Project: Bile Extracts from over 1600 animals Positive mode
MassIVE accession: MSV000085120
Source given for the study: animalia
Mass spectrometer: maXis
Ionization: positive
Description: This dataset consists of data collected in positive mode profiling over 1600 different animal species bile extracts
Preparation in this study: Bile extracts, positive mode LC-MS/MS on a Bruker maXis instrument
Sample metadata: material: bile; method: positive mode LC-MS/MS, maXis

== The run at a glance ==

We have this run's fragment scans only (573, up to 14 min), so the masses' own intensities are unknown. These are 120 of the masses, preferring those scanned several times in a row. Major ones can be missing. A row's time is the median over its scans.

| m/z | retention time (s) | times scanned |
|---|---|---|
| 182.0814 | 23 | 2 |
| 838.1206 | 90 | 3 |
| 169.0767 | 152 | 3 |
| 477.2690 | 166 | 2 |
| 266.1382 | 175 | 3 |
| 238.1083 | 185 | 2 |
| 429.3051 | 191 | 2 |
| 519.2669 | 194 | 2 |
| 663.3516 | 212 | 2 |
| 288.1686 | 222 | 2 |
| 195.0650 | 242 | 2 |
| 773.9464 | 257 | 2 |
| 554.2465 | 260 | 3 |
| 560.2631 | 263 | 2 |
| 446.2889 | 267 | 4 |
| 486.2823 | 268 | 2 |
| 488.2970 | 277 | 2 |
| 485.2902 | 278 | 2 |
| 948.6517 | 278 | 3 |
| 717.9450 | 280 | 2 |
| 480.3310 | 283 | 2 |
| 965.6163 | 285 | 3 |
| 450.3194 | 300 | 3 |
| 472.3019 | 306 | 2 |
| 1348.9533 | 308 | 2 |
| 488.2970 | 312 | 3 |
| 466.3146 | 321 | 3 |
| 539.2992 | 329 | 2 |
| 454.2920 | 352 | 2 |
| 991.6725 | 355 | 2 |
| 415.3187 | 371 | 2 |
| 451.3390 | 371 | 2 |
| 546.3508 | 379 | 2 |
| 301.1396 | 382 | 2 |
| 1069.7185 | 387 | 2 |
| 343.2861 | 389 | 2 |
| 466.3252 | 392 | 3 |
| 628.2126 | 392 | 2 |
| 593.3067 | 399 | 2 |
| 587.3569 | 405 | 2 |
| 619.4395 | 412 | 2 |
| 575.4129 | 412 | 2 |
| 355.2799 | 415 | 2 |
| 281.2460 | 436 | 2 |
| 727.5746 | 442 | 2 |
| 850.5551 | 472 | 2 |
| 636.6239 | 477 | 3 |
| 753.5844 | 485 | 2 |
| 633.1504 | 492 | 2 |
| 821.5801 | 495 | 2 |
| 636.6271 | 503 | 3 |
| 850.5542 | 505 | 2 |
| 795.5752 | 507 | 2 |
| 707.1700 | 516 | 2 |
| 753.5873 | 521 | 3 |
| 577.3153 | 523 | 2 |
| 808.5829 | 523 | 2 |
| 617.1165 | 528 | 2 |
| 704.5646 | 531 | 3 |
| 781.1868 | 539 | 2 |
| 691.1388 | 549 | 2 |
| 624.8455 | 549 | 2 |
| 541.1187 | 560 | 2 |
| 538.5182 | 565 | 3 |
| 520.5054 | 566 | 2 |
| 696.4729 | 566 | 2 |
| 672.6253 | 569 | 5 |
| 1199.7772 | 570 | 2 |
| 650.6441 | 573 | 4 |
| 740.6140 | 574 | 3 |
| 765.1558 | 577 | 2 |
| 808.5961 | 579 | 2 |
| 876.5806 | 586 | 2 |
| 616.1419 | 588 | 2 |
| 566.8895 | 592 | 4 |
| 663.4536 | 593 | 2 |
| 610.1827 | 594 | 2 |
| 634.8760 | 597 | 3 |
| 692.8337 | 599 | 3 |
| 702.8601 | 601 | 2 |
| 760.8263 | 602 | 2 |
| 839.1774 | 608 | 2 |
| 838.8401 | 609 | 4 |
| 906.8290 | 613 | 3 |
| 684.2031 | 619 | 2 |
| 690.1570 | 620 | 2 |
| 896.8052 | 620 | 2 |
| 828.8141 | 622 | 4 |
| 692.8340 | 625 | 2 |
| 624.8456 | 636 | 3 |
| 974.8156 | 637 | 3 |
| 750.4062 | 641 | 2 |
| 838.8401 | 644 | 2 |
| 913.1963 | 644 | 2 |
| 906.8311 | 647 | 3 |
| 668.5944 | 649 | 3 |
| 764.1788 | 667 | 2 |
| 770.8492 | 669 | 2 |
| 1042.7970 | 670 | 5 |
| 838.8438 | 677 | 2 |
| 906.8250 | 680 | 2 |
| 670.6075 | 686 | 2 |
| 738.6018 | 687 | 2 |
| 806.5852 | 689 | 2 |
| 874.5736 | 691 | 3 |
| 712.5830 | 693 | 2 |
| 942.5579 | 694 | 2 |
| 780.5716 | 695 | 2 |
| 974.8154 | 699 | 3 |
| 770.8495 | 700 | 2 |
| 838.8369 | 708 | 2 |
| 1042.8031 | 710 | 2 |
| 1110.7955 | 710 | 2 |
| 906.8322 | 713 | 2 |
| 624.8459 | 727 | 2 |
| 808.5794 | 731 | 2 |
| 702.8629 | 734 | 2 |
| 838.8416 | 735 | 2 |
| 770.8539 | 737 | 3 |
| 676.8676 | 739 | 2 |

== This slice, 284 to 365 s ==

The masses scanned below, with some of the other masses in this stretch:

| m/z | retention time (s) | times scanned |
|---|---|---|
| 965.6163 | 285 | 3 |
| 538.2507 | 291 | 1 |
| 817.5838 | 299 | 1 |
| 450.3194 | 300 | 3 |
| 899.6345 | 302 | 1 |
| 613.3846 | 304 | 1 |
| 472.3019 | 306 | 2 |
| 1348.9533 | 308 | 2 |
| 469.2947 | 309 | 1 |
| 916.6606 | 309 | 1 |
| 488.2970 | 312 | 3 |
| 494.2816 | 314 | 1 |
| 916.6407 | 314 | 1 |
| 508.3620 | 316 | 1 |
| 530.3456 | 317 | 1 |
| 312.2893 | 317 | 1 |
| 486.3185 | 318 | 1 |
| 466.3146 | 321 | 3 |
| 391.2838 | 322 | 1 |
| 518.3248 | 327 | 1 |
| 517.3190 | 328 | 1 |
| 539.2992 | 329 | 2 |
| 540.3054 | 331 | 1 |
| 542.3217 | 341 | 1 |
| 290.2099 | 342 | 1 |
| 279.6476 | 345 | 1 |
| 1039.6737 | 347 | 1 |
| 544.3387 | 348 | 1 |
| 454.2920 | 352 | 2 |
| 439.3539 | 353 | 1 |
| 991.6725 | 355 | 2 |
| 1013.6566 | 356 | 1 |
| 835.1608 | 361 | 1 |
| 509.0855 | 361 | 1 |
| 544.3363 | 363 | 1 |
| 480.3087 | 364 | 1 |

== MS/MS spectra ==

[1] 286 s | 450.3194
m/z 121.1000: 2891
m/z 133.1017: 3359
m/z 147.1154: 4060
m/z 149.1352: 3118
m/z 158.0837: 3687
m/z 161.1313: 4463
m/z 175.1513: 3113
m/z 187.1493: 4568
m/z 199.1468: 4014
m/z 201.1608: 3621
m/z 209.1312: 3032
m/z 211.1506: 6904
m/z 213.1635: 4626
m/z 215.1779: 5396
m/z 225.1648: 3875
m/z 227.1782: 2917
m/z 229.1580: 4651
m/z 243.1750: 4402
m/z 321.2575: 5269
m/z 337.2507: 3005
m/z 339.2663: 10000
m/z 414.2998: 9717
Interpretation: C26H43NO5, seen as [M+H]+. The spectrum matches glycodeoxycholic acid, CC(CCC(=O)NCC(=O)O)C1CCC2C3CCC4CC(O)CCC4(C)C3CC(O)C12C (MSI level 2).
Peaks: 414.2998 = C26H40NO3+ (2 H2O lost); 339.2663 = C24H35O+; 337.2507 = C24H33O+; 321.2575 = C24H33+; 243.1750 = C17H23O+; 229.1580 = C16H21O+; 227.1782 = C17H23+; 225.1648 = C17H21+; 215.1779 = C16H23+; 213.1635 = C16H21+; 199.1468 = C15H19+; 187.1493 = C14H19+; 161.1313 = C12H17+; 147.1154 = C11H15+; 133.1017 = C10H13+; 121.1000 = C9H13+

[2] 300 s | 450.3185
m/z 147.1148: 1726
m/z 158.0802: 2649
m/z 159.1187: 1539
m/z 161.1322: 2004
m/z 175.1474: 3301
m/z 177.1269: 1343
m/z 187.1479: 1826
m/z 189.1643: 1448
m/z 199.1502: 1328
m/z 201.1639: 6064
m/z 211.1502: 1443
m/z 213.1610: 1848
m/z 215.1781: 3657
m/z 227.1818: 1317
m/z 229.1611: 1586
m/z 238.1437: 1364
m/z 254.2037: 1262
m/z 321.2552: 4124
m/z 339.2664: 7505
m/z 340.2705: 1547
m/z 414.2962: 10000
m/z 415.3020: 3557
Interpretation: Likely Glycoursodeoxycholic acid, CC(CCC(=O)NCC(=O)O)C1CCC2C3C(O)CC4CC(O)CCC4(C)C3CCC12C (C26H43NO5, [M+H]+). Confidence 0.83.
Structure candidates for C26H43NO5 [M+H]+, most likely first: 0.83 Glycoursodeoxycholic acid, CC(CCC(=O)NCC(=O)O)C1CCC2C3C(O)CC4CC(O)CCC4(C)C3CCC12C; 0.03 glycodeoxycholic acid, CC(CCC(=O)NCC(=O)O)C1CCC2C3CCC4CC(O)CCC4(C)C3CC(O)C12C; 0.14 not listed
Peaks: 414.2962 = C26H40NO3+ (2 H2O lost); 339.2664 = C24H35O+; 321.2552 = C24H33+; 238.1437 = C13H20NO3+; 215.1781 = C16H23+; 201.1639 = C15H21+; 189.1643 = C14H21+; 187.1479 = C14H19+; 177.1269 = C12H17O+; 175.1474 = C13H19+; 161.1322 = C12H17+; 158.0802 = C7H12NO3+

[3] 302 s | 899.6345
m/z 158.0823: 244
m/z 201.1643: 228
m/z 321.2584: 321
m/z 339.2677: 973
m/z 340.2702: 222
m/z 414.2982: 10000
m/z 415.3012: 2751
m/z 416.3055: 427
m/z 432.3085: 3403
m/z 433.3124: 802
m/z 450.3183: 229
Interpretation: This mass peaks at the same time as that of scan 1, and the two masses fit one molecule, C26H43NO5, as [M+H]+ there and [2M+H]+ here. That would make the ion C52H87N2O10+.
Peaks: 432.3085 = C26H42NO4+; 414.2982 = C26H40NO3+; 339.2677 = C24H35O+

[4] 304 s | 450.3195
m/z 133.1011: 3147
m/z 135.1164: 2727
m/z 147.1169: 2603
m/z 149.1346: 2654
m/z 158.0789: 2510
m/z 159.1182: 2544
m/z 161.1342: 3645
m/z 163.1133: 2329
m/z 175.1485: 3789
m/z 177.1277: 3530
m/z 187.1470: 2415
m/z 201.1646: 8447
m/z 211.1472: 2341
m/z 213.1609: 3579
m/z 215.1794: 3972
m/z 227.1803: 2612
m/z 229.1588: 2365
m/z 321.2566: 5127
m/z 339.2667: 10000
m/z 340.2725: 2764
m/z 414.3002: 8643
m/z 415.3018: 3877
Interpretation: The ion is C26H44NO5+. Confidence 1.00.
Peaks: 414.3002 = C26H40NO3+ (2 H2O lost); 339.2667 = C24H35O+; 321.2566 = C24H33+; 229.1588 = C16H21O+; 227.1803 = C17H23+; 215.1794 = C16H23+; 211.1472 = C16H19+; 201.1646 = C15H21+; 187.1470 = C14H19+; 177.1277 = C12H17O+; 175.1485 = C13H19+; 147.1169 = C11H15+; 135.1164 = C10H15+; 133.1011 = C10H13+

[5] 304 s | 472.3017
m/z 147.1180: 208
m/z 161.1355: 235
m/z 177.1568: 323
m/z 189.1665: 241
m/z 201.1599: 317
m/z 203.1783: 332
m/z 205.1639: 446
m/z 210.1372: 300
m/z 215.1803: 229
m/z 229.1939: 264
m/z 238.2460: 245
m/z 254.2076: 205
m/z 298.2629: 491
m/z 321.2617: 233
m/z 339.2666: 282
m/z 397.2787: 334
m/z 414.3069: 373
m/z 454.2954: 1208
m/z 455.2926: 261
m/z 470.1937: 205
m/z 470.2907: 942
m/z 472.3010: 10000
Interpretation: Ion formula probably C26H43NNaO5+. Confidence 0.66.
Structure candidates for C26H43NO5 [M+Na]+, most likely first: 0.22 glycodeoxycholic acid, CC(CCC(=O)NCC(=O)O)C1CCC2C3CCC4CC(O)CCC4(C)C3CC(O)C12C; 0.05 Glycohyodeoxycholic acid, CC(CCC(=O)NCC(=O)O)C1CCC2C3CC(O)C4CC(O)CCC4(C)C3CCC12C; 0.73 not listed
Peaks: 472.3010 = precursor; 454.2954 = C26H41NNaO4+ (H2O lost); 321.2617 = C17H37O5+ (C9H6NNa lost); 254.2076 = C13H29NNaO2+; 215.1803 = C16H23+; 147.1180 = C11H15+

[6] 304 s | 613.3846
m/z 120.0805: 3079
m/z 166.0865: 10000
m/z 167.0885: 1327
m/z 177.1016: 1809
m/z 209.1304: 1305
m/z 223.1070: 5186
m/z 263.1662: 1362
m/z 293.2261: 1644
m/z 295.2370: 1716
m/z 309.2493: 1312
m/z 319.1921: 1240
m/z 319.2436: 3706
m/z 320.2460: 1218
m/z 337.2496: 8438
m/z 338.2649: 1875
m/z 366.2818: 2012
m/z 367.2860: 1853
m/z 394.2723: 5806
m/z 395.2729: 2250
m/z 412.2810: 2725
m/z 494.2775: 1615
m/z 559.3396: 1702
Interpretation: Ion formula probably C35H53N2O7+. Confidence 0.56. Likely class: Steroids and steroid derivatives.
Peaks: 559.3396 = C31H47N2O7+ (C4H6 lost); 394.2723 = C26H36NO2+; 319.2436 = C24H31+; 295.2370 = C17H31N2O2+; 293.2261 = C22H29+; 223.1070 = C11H15N2O3+; 209.1304 = C16H17+; 177.1016 = C10H13N2O+; 166.0865 = C9H12NO2+; 120.0805 = C8H10N+

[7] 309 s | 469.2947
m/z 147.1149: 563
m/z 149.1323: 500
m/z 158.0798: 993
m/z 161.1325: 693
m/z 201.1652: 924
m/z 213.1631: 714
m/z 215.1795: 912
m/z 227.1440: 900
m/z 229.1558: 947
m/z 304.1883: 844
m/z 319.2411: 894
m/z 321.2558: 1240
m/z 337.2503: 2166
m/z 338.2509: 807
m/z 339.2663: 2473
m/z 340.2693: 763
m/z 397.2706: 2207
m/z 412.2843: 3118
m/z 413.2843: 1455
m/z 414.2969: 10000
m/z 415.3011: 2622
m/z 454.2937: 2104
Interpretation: Ion formula probably C27H42NaO5+. This ion alone may not settle the call. Much of the strong signal is not assigned to this ion.

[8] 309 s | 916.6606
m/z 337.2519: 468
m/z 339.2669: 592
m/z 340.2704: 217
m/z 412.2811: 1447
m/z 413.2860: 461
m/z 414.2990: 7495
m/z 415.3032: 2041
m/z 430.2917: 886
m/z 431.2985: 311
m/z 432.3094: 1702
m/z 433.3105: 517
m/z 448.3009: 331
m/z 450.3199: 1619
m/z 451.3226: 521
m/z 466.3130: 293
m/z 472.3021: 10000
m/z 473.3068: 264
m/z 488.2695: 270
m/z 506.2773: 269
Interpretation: Ion formula probably C52H90N3O10+. This ion alone may not settle the call. Confidence 0.90.
Peaks: 339.2669 = C24H35O+; 337.2519 = C24H33O+

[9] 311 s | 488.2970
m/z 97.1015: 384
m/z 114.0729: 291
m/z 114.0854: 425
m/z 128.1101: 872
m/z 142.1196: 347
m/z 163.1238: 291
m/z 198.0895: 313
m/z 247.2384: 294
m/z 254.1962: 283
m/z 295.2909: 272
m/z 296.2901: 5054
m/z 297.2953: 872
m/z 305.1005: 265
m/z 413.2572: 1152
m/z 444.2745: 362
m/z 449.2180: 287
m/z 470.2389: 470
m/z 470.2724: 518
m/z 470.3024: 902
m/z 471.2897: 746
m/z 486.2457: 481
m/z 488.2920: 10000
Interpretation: Fragments with one fitting formula: 97.1015 C7H13+.

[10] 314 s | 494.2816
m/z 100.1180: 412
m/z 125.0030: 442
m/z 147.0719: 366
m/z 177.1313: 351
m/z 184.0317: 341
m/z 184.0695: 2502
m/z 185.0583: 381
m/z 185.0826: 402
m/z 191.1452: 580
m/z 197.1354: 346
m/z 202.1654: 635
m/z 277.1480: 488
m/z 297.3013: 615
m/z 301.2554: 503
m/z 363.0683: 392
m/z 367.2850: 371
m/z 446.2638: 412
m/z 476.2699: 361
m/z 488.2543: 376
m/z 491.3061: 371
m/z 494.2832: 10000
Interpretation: Ion formula probably C23H45NO8P+. This scan alone may not settle the call.

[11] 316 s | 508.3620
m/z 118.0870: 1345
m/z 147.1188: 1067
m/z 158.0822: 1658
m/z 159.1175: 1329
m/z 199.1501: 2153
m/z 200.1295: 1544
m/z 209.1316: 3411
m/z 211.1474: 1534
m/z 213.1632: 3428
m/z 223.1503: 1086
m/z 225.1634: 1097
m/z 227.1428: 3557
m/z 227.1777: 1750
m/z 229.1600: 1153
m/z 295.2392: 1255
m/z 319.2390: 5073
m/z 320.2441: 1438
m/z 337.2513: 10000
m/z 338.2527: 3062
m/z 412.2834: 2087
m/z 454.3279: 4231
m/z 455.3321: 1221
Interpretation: The ion is C29H50NO6+. Confidence 1.00.
Peaks: 412.2834 = C26H38NO3+; 229.1600 = C16H21O+; 227.1777 = C17H23+; 227.1428 = C16H19O+; 225.1634 = C17H21+; 213.1632 = C16H21+; 211.1474 = C16H19+; 209.1316 = C16H17+; 200.1295 = C10H18NO3+; 159.1175 = C12H15+; 158.0822 = C7H12NO3+; 118.0870 = C5H12NO2+

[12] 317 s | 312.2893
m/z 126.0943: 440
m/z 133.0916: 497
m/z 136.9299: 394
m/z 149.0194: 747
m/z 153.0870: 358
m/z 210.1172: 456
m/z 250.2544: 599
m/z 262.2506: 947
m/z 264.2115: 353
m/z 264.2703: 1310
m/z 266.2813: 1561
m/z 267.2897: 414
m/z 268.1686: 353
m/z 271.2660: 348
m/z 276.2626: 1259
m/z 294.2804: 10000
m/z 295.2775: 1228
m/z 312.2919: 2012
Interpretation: The ion is C19H38NO2+. This scan alone may not settle the call. Confidence 0.98.
Peaks: 312.2919 = precursor; 294.2804 = C19H36NO+ (H2O lost); 264.2703 = C18H34N+ (CH4O2 lost); 262.2506 = C18H32N+; 250.2544 = C17H32N+ (C2H6O2 lost)

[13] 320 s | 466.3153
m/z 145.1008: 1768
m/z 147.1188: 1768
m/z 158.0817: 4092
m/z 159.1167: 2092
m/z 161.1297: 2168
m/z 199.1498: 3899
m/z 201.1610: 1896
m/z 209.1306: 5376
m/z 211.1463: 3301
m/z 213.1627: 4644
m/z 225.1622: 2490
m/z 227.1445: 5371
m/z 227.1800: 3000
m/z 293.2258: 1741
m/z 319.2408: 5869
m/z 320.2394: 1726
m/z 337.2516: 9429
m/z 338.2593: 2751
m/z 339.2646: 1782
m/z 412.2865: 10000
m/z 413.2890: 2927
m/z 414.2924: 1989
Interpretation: [M+H]+ of C26H43NO6. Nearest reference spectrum glycocholic acid, CC(CCC(=O)NCC(=O)O)C1CCC2C3C(O)CC4CC(O)CCC4(C)C3CC(O)C12C; the fit is partial, so an isomer is as likely.
Peaks: 412.2865 = C26H38NO3+ (3 H2O lost); 337.2516 = C24H33O+; 320.2394 = C23H30N+; 319.2408 = C24H31+; 227.1800 = C17H23+; 227.1445 = C16H19O+; 225.1622 = C17H21+; 213.1627 = C16H21+; 211.1463 = C16H19+; 209.1306 = C16H17+; 159.1167 = C12H15+; 158.0817 = C7H12NO3+; 145.1008 = C11H13+

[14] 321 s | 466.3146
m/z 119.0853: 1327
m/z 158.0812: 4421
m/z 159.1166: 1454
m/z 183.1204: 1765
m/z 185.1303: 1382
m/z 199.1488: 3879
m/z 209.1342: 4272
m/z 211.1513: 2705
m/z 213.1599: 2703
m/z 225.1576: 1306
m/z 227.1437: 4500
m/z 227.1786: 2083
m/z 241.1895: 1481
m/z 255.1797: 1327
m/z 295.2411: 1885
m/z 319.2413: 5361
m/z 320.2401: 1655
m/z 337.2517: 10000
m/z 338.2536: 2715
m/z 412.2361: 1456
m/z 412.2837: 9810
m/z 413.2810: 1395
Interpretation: Tentative: glycocholic acid (C26H43NO6, [M+H]+), CC(CCC(=O)NCC(=O)O)C1CCC2C3C(O)CC4CC(O)CCC4(C)C3CC(O)C12C, or a close isomer.
Peaks: 412.2837 = C26H38NO3+ (3 H2O lost); 337.2517 = C24H33O+; 320.2401 = C16H34NO5+ (C10H10O lost); 319.2413 = C24H31+; 227.1786 = C17H23+; 227.1437 = C16H19O+; 199.1488 = C15H19+; 159.1166 = C12H15+; 158.0812 = C7H12NO3+; 119.0853 = C9H11+

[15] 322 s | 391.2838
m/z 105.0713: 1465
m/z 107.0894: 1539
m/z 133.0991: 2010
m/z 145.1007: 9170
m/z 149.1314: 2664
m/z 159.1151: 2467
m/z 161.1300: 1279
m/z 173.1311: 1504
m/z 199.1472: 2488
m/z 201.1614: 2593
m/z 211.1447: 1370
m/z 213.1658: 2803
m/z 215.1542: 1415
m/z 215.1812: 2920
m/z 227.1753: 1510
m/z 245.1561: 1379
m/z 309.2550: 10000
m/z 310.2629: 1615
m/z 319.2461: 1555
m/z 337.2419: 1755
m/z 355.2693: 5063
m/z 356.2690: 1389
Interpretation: The ion is C24H39O4+. This scan alone may not settle the call.

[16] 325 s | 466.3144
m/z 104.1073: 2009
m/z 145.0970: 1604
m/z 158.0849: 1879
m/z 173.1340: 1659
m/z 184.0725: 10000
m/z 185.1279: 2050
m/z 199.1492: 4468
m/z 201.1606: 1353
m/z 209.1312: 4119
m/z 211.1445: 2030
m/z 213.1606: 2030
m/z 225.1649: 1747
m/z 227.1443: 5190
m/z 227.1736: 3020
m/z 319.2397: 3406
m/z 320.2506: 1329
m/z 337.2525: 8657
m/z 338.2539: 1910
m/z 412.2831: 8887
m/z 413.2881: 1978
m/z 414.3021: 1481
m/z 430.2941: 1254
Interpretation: C26H44NO6+ fits the precursor's mass; [M+H]+ of C26H43NO6. Structure not assigned.
Peaks: 430.2941 = C26H40NO4+ (2 H2O lost); 412.2831 = C26H38NO3+ (3 H2O lost); 337.2525 = C24H33O+; 319.2397 = C24H31+; 227.1443 = C16H19O+; 225.1649 = C17H21+; 209.1312 = C16H17+; 199.1492 = C15H19+; 104.1073 = C5H14NO+

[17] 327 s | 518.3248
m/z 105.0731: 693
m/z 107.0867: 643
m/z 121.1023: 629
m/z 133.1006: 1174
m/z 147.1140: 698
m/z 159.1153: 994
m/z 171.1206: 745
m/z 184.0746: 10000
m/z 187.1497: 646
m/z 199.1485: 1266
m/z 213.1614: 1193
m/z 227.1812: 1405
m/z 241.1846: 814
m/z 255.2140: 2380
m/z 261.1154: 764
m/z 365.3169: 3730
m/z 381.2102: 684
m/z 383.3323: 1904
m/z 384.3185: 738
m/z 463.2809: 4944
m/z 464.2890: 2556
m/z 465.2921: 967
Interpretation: Lipid: LPC 18:3 (C26H48NO7P, [M+H]+).
Peaks: 463.2809 = C23H44O7P+ (C3H5N lost); 365.3169 = C20H46O3P+ (C6H3NO4 lost); 199.1485 = C15H19+; 159.1153 = C12H15+; 133.1006 = C10H13+; 121.1023 = C9H13+; 107.0867 = C8H11+

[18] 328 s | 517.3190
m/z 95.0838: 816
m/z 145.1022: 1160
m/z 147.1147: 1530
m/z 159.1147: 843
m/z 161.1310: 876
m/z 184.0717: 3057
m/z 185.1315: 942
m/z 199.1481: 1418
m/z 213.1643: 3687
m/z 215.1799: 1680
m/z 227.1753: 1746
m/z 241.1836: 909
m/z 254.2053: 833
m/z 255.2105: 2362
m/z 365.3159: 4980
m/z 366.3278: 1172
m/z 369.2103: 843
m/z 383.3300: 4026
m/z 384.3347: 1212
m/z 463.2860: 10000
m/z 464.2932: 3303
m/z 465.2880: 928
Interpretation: Mass differences fit 3 H2O to 463.2860.

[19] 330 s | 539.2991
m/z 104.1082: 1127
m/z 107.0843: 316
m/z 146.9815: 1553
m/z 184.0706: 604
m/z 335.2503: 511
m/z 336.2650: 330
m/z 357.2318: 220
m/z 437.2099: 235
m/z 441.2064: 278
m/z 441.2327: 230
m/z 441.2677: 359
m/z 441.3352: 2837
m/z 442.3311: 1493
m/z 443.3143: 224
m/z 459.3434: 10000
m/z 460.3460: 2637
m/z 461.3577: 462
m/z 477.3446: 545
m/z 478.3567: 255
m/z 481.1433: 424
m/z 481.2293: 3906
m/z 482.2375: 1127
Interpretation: Likely formula C27H48O7S ([M+Na]+, ion C27H48NaO7S+). Confidence 0.76.
Peaks: 459.3434 = C27H48NaO4+ (SO3 lost); 441.3352 = C27H46NaO3+ (H2O4S lost)

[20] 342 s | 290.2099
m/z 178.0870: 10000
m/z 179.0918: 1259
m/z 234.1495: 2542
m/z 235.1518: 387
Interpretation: The ion is C18H28NO2+. Confidence 0.98.
Peaks: 234.1495 = C14H20NO2+ (C4H8 lost); 178.0870 = C10H12NO2+ (C8H16 lost)

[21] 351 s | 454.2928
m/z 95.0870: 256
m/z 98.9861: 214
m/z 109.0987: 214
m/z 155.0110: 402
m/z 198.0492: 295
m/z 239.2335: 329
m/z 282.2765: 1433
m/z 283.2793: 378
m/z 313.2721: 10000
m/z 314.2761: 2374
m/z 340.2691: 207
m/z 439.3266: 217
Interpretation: lysophosphatidylethanolamine; LPE 16:0; C21H44NO7P; [M+H]+.
Peaks: 313.2721 = C19H37O3+ (C2H8NO4P lost); 282.2765 = C18H36NO+ (C3H9O6P lost); 155.0110 = C3H8O5P+

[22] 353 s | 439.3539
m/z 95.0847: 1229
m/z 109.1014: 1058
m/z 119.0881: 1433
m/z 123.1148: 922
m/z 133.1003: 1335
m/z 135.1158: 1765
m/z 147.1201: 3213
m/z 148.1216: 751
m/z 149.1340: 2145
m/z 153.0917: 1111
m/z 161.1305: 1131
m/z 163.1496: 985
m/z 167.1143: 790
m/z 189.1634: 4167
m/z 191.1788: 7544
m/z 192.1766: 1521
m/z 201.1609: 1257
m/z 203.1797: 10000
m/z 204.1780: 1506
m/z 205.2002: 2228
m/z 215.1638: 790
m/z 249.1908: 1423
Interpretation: The ion is C30H47O2+. Confidence 1.00.
Peaks: 203.1797 = C15H23+; 191.1788 = C14H23+; 189.1634 = C14H21+; 153.0917 = C9H13O2+; 135.1158 = C10H15+; 133.1003 = C10H13+; 109.1014 = C8H13+; 95.0847 = C7H11+

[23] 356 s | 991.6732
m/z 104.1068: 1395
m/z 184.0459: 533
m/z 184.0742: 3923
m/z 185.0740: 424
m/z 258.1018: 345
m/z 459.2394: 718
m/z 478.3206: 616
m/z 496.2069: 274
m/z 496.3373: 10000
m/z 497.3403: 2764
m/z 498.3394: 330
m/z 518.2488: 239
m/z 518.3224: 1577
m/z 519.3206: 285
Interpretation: The ion is C48H101N2O14P2+. Confidence 0.98.
Peaks: 184.0459 = C4H10NO7+; 104.1068 = C5H14NO+

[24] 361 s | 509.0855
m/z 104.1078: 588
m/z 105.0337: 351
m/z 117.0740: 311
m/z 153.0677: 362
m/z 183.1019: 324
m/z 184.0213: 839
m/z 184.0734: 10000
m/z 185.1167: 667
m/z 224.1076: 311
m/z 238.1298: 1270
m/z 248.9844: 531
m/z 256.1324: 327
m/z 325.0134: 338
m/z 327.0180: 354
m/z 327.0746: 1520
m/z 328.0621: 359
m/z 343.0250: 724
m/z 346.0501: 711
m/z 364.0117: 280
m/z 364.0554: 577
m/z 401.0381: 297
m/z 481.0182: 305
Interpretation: Fragments with one fitting formula: 104.1078 C5H14NO+. Ranked ion formulas (unconfirmed): C21H21N2O11S+ 0.16.

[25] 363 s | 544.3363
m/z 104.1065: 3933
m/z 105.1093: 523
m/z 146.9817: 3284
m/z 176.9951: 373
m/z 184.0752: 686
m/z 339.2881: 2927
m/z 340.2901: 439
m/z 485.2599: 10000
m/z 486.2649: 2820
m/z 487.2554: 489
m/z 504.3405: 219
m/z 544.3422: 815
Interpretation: Likely formula C26H52NO7P ([M+Na]+, ion C26H52NNaO7P+). Confidence 0.94. Likely class: Glycerophospholipids.
Peaks: 544.3422 = precursor; 485.2599 = C23H43NaO7P+ (C3H9N lost); 184.0752 = C12H10NO+; 146.9817 = C2H5NaO4P+; 104.1065 = C5H14NO+

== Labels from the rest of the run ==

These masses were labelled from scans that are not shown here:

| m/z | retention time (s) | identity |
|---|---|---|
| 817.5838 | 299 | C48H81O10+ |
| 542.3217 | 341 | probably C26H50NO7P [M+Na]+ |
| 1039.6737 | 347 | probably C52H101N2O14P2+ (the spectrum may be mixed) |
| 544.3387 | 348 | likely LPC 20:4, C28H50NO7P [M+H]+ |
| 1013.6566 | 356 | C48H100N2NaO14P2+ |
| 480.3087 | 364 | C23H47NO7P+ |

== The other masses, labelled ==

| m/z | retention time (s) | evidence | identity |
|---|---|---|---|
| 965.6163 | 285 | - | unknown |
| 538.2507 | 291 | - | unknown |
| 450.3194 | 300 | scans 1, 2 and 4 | putatively glycodeoxycholic acid, C26H43NO5 [M+H]+ |
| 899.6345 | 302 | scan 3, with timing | probably [2M+H]+ of the molecule that gives 450.3194 (putatively glycodeoxycholic acid) |
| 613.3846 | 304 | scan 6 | tentatively C35H53N2O7+ |
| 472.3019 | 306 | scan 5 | tentatively C26H43NNaO5+ |
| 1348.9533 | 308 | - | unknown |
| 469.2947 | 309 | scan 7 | tentatively C27H42NaO5+ (the spectrum may be mixed) |
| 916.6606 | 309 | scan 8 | tentatively C52H90N3O10+ |
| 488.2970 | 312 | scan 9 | unknown |
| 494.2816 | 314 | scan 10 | tentatively C23H45NO8P+ |
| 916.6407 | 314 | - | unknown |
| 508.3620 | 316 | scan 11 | C29H50NO6+ |
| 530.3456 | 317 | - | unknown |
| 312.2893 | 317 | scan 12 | probably C19H38NO2+ |
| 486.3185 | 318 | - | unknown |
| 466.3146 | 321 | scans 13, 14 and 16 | tentatively glycocholic acid or an isomer, C26H43NO6 [M+H]+ |
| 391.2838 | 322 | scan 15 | probably C24H39O4+ |
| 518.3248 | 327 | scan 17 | LPC 18:3, C26H48NO7P [M+H]+ |
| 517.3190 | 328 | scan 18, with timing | probably [M+H]+ of the molecule that gives 539.2992 (C27H48O7S) |
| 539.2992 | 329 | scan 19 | probably C27H48O7S [M+Na]+ |
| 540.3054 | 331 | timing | probably [M+Na]+ of the molecule that gives 518.3248 (LPC 18:3) |
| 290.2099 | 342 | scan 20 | C18H28NO2+ |
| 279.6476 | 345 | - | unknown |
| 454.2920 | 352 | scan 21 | LPE 16:0, C21H44NO7P [M+H]+ |
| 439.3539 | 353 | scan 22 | C30H47O2+ |
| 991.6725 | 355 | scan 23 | C48H101N2O14P2+ |
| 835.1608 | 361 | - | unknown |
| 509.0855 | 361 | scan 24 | unknown |
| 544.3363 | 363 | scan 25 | probably C26H52NO7P [M+Na]+ |

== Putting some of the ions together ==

- At 300 s, 2 masses probably come from one molecule, putatively glycodeoxycholic acid (C26H43NO5): 450.3194 [M+H]+ and 899.6345 [2M+H]+.
- At 327 s, 2 masses probably come from one molecule, LPC 18:3 (C26H48NO7P): 518.3248 [M+H]+ and 540.3054 [M+Na]+.
- At 329 s, 2 masses probably come from one molecule, C27H48O7S: 539.2992 [M+Na]+ and 517.3190 [M+H]+.